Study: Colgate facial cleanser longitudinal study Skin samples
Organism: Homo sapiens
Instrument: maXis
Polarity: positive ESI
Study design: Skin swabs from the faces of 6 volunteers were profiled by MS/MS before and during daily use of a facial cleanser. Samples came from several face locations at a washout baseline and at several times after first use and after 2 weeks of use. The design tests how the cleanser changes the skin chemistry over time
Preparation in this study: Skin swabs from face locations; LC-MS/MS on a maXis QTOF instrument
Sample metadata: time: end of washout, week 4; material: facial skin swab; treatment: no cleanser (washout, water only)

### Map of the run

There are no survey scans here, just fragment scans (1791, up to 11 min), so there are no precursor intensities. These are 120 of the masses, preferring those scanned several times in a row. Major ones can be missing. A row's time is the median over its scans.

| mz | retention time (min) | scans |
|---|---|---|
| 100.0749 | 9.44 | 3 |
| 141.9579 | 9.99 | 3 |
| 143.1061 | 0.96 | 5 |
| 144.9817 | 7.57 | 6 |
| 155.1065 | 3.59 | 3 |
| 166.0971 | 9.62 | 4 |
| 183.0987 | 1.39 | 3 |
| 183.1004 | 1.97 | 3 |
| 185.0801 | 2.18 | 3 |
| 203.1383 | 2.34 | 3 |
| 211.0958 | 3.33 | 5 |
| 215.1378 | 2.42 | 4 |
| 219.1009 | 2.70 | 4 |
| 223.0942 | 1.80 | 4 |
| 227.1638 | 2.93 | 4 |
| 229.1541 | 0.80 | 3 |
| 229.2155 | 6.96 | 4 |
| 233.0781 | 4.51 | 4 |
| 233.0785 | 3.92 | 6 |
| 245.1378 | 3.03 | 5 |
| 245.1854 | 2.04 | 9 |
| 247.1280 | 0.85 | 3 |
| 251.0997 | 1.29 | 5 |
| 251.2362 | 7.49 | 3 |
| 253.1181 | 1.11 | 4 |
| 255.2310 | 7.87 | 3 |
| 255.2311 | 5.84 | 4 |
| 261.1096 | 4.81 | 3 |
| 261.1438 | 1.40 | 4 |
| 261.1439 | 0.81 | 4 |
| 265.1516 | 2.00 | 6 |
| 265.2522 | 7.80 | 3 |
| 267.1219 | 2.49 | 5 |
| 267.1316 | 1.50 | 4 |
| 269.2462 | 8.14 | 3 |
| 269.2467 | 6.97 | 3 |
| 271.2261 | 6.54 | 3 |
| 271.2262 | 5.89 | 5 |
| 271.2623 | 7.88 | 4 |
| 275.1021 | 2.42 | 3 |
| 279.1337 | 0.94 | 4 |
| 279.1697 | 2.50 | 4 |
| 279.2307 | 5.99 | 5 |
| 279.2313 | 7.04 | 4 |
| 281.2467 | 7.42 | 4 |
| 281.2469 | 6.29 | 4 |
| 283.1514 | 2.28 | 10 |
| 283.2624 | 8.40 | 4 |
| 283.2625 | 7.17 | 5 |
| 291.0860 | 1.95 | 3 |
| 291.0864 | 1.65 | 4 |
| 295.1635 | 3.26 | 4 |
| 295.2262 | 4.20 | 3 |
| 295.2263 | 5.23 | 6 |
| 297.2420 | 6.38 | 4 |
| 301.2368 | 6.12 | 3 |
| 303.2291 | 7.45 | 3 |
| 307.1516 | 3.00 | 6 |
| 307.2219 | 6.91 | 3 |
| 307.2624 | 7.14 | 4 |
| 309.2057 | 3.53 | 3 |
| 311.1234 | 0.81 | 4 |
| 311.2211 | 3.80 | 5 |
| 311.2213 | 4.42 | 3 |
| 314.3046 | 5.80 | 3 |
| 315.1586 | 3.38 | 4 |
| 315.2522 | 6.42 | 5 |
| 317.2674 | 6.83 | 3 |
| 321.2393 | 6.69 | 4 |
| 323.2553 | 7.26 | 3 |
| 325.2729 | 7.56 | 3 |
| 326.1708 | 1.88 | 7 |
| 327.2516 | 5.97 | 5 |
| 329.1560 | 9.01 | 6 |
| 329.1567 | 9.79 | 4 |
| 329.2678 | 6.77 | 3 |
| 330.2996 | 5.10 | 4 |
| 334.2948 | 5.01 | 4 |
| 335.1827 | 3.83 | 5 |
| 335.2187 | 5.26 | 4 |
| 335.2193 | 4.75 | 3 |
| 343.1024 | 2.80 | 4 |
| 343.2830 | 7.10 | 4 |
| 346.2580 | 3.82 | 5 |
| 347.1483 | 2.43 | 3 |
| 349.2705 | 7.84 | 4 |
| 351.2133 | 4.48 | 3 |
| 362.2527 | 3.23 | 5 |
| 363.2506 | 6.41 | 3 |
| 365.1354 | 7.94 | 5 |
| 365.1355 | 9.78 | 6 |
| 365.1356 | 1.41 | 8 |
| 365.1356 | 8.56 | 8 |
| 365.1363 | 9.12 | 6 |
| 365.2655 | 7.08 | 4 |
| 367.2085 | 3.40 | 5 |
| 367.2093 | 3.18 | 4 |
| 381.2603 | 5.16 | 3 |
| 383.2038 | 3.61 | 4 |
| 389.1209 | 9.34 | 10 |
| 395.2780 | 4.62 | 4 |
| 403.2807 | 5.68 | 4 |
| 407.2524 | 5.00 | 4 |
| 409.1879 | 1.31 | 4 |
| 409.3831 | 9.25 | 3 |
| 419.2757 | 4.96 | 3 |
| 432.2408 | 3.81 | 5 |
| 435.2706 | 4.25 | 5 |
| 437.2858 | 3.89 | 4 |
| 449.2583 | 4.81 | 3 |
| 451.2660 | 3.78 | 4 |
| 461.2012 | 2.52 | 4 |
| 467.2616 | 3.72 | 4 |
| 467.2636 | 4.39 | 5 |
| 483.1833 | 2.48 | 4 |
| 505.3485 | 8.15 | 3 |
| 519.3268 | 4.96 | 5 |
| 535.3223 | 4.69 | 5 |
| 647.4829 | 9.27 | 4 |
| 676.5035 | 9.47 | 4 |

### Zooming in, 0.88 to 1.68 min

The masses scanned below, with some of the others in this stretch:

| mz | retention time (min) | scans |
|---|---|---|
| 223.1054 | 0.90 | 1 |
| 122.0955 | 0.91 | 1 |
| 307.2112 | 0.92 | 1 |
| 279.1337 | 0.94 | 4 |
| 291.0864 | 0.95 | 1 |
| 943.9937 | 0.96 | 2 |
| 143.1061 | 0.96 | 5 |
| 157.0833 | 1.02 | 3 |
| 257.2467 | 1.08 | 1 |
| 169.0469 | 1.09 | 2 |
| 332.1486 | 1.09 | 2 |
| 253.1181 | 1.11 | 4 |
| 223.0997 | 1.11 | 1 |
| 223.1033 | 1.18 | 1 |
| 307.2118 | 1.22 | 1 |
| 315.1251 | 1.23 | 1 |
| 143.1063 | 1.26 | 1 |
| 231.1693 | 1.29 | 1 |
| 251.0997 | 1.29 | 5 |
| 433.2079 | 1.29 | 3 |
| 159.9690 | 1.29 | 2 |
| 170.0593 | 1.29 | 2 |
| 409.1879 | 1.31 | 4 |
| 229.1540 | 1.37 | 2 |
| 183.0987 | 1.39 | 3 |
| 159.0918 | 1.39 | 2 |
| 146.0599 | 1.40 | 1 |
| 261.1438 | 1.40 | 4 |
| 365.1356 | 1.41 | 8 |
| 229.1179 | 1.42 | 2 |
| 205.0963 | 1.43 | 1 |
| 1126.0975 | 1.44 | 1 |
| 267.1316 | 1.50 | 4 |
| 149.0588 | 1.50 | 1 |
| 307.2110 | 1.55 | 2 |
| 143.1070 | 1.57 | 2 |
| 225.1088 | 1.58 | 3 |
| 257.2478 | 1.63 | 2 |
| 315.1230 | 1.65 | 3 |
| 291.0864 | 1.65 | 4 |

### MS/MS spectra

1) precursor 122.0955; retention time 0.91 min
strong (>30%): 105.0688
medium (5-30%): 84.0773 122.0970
Composition C8H12N+; not identified further. Confidence 0.99.
Peak assignments:
  105.0688 = C8H9+
  122.0970 = C8H12N+ precursor

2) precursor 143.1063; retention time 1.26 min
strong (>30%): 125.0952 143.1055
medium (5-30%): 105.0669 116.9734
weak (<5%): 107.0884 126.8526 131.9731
C8H15O2+; most likely C8H14O2 as [M+H]+. No structure assigned. Confidence 0.98.
Ranked candidates for C8H14O2 [M+H]+:
  44% CCCC1CCCC(=O)O1
  4% 3-methylheptane-2,5-dione, CCC(=O)CC(C)C(C)=O
  4% 2,2,4-trimethyloxan-3-one, CC1CCOC(C)(C)C1=O
  4% gamma-Octanolactone, CCCCC1CCC(=O)O1
  44% none of these
Peak assignments:
  125.0952 = C8H13O+
  143.1055 = C8H15O2+ precursor

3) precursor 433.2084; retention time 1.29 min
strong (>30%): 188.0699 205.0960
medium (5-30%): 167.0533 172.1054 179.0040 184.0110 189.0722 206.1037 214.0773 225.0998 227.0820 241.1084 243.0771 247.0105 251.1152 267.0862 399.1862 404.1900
C21H29N4O6+; most likely C21H28N4O6 as [M+H]+. No structure assigned. A better scan would help confirm this. Confidence 0.87.
Peak assignments:
  188.0699 = C11H10NO2+
  205.0960 = C11H13N2O2+
  206.1037 = C8H16NO5+
  227.0820 = C13H11N2O2+
  243.0771 = C13H11N2O3+
  267.0862 = C13H15O6+

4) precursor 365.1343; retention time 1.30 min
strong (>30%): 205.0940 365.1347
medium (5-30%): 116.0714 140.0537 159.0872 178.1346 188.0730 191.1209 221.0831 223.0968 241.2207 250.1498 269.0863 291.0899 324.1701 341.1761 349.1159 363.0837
Tentative composition C20H22NaO5+. Another ion of the same compound would help confirm this. Some main peaks are unassigned, so the spectrum may be mixed.

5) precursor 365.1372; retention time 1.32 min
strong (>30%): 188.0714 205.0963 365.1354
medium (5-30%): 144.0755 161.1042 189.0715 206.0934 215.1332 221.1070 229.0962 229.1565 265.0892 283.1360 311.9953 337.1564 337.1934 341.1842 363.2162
Tentative composition C20H22NaO5+. Another ion of the same compound would help confirm this. Some main peaks are unassigned, so the spectrum may be mixed.

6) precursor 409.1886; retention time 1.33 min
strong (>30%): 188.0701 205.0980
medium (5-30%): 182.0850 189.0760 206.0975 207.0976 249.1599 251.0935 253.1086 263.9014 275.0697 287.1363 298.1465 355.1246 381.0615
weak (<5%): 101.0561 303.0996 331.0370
Composition C22H25N4O4+; not identified further. Confidence 0.98. Likely class: Indoles and derivatives.
Peak assignments:
  188.0701 = C11H10NO2+
  205.0980 = C11H13N2O2+
  206.0975 = C15H12N+
  249.1599 = C14H21N2O2+
  251.0935 = C14H11N4O+
  253.1086 = C14H13N4O+
  275.0697 = C18H11O3+
  287.1363 = C16H19N2O3+

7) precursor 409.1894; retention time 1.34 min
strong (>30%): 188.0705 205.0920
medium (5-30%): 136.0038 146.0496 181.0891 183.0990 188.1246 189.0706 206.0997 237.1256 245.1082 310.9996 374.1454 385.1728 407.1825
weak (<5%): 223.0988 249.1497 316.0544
Tentative composition C22H25N4O4+. A better scan would help confirm this. Confidence 0.65.
Peak assignments:
  188.0705 = C11H10NO2+
  189.0706 = C15H9+
  205.0920 = C6H13N4O4+
  245.1082 = C17H13N2+
  249.1497 = C15H21O3+

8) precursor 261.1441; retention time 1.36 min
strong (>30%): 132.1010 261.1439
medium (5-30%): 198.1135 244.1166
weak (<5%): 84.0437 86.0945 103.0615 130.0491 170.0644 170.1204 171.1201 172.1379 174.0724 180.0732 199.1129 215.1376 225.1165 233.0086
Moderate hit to gamma-Glutamylleucine, CC(C)CC(N=C(O)CCC(N)C(=O)O)C(=O)O; C11H20N2O5 as [M+H]+. The formula is firmer than the structure. Compound class: Carboxylic acids and derivatives.
Peak assignments:
  84.0437 = C4H6NO+
  130.0491 = C5H8NO3+
  132.1010 = C6H14NO2+
  198.1135 = C10H16NO3+
  244.1166 = C11H18NO5+
  261.1439 = C11H21N2O5+ precursor

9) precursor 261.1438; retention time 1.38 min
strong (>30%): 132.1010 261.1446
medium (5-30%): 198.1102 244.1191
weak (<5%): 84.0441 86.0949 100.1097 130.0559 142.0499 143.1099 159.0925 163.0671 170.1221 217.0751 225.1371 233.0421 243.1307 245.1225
Tentatively gamma-Glutamylleucine, CC(C)CC(NC(=O)CCC(N)C(=O)O)C(=O)O or a related isomer (C11H20N2O5, [M+H]+). Confidence 0.68. Likely class: Carboxylic acids and derivatives. A better scan would help confirm this.
Peak assignments:
  132.1010 = C6H14NO2+
  142.0499 = C6H8NO3+
  159.0925 = C10H11N2+
  244.1191 = C11H18NO5+
  261.1446 = C11H21N2O5+ precursor

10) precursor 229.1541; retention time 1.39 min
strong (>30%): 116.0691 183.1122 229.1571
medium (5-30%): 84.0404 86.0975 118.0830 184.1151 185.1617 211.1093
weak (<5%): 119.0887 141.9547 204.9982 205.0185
Precursor loses C2H6O to 183.1122. Low-mass fragments fit 116.0691 C5H10NO2+, 86.0975 C5H12N+.

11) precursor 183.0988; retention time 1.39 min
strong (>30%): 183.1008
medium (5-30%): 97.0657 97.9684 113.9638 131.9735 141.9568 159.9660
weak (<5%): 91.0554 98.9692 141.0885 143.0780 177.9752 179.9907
Likely inorganic or metal-containing ion. Confidence 0.80.

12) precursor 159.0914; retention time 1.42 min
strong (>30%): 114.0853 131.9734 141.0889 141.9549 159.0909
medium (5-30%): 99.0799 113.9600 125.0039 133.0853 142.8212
Tentative composition C10H11N2+. A better scan would help confirm this. Some main peaks are unassigned, so the spectrum may be mixed.

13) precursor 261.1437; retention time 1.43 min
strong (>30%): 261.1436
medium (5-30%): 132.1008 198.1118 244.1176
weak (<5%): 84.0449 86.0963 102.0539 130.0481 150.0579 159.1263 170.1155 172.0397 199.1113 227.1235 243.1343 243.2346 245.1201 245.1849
[M+H]+ of C11H20N2O5. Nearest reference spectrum gamma-Glutamylleucine, CC(C)CC(N=C(O)CCC(N)C(=O)O)C(=O)O; the fit is partial, so an isomer is as likely. Class: Organic acids and derivatives / Carboxylic acids and derivatives.
Peak assignments:
  84.0449 = C4H6NO+
  86.0963 = C5H12N+
  102.0539 = C4H8NO2+
  132.1008 = C6H14NO2+
  198.1118 = C10H16NO3+
  243.1343 = C11H19N2O4+
  244.1176 = C11H18NO5+
  261.1436 = C11H21N2O5+ precursor

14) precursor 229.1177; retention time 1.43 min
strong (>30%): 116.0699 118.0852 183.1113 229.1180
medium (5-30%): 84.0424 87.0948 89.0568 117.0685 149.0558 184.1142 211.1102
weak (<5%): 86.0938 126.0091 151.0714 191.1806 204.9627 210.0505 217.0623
Tentatively Pyroglutamylvaline, CC(C)C(NC(=O)C1CCC(=O)N1)C(=O)O or a related isomer (C10H16N2O4, [M+H]+). Confidence 0.50. Likely class: Carboxylic acids and derivatives.
Ranked candidates for C10H16N2O4 [M+H]+:
  31% Pyroglutamylvaline, CC(C)C(NC(=O)C1CCC(=O)N1)C(=O)O
  11% 3-(3,6-dioxo-5-propan-2-ylpiperazin-2-yl)propanoic acid, CC(C)C1NC(=O)C(CCC(=O)O)NC1=O
  58% none of these
Peak assignments:
  116.0699 = C5H10NO2+
  117.0685 = C9H9+
  118.0852 = C5H12NO2+
  149.0558 = C4H9N2O4+
  151.0714 = C4H11N2O4+
  183.1113 = C9H15N2O2+
  229.1180 = C10H17N2O4+ precursor

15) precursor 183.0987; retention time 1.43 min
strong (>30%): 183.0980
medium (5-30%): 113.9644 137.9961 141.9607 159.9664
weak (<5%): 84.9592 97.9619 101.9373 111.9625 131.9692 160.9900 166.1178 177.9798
Likely inorganic or metal-containing ion. Confidence 0.80.

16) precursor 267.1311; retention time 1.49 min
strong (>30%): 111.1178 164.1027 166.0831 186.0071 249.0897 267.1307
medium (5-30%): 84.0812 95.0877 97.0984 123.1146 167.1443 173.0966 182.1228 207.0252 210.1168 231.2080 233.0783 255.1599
Low-mass fragments fit 111.1178 C8H15+, 84.0812 C5H10N+. Commonly read as 84.0812 (lysine or pipecolate immonium), though other structures fit.

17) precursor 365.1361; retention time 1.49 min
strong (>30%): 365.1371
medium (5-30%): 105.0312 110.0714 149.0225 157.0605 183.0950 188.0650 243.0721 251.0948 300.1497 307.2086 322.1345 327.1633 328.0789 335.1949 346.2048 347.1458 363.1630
Tentative composition C20H22NaO5+. Another ion of the same compound would help confirm this. Some main peaks are unassigned, so the spectrum may be mixed.

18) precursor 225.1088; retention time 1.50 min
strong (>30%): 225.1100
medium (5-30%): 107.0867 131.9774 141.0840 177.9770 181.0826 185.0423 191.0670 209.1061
Tentative composition C10H18NaO4+. A better scan would help confirm this.

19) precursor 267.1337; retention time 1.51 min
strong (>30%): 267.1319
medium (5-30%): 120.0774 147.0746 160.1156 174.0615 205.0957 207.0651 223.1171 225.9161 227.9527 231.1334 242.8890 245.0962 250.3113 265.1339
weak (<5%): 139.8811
Tentative composition C13H19N2O4+. A better scan would help confirm this.

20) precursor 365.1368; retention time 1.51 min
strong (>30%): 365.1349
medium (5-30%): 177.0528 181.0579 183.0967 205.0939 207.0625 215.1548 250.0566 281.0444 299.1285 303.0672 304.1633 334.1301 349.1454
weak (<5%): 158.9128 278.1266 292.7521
Tentative composition C20H22NaO5+. Another ion of the same compound would help confirm this.

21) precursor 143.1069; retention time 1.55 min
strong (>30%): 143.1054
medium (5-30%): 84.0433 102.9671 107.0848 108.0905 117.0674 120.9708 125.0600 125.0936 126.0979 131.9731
Composition C8H15O2+; not identified further. A better scan would help confirm this.

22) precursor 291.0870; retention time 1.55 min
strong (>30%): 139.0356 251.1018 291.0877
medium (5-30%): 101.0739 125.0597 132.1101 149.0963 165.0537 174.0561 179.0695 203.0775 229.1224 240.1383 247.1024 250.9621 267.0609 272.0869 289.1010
Tentative composition C15H15O6+. A better scan would help confirm this. Some main peaks are unassigned, so the spectrum may be mixed.

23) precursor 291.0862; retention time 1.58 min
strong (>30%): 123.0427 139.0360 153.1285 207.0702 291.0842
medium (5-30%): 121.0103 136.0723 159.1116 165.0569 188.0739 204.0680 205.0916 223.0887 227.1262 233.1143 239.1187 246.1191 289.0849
Tentative composition C15H15O6+. Some main peaks are unassigned, so the spectrum may be mixed.

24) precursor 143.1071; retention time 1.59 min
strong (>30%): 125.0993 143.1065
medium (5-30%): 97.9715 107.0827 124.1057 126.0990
Composition C8H15O2+; not identified further. A better scan would help confirm this.

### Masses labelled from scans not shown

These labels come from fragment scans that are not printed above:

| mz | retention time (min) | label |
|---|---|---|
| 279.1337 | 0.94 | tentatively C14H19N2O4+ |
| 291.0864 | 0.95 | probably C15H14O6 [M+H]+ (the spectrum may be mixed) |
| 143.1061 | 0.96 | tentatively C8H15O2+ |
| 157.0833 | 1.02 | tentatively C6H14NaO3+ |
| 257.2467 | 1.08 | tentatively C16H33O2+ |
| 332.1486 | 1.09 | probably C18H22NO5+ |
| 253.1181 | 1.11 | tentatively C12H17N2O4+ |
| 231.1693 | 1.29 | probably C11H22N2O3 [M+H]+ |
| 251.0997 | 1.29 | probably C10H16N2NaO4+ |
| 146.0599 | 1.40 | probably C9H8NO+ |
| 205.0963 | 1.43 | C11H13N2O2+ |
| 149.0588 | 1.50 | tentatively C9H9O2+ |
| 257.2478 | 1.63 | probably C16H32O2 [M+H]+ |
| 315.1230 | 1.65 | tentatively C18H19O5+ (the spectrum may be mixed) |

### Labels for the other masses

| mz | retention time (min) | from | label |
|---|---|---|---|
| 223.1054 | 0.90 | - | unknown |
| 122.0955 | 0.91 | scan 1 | C8H12N+ |
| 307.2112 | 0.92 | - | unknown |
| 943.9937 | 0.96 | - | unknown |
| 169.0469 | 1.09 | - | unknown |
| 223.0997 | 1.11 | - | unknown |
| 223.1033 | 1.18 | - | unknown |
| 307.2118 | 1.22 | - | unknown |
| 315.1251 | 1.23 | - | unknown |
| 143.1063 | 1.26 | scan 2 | probably C8H14O2 [M+H]+ |
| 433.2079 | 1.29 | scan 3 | probably C21H28N4O6 [M+H]+ |
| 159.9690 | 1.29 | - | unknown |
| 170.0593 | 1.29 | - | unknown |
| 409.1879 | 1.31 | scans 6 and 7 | C22H25N4O4+ |
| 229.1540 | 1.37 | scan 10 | unknown |
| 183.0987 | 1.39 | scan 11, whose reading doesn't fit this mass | unknown |
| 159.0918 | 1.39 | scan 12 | tentatively C10H11N2+ (the spectrum may be mixed) |
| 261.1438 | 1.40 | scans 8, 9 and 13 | tentatively gamma-Glutamylleucine or an isomer, C11H20N2O5 [M+H]+ |
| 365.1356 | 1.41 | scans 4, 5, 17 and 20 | tentatively C20H22NaO5+ (the spectrum may be mixed) |
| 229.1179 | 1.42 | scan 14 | tentatively Pyroglutamylvaline or an isomer, C10H16N2O4 [M+H]+ |
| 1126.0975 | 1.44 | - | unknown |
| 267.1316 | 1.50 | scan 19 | tentatively C13H19N2O4+ |
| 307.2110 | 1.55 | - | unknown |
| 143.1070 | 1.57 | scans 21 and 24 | probably C8H15O2+ |
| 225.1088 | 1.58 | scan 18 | tentatively C10H18NaO4+ |
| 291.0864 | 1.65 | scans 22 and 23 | tentatively C15H15O6+ (the spectrum may be mixed) |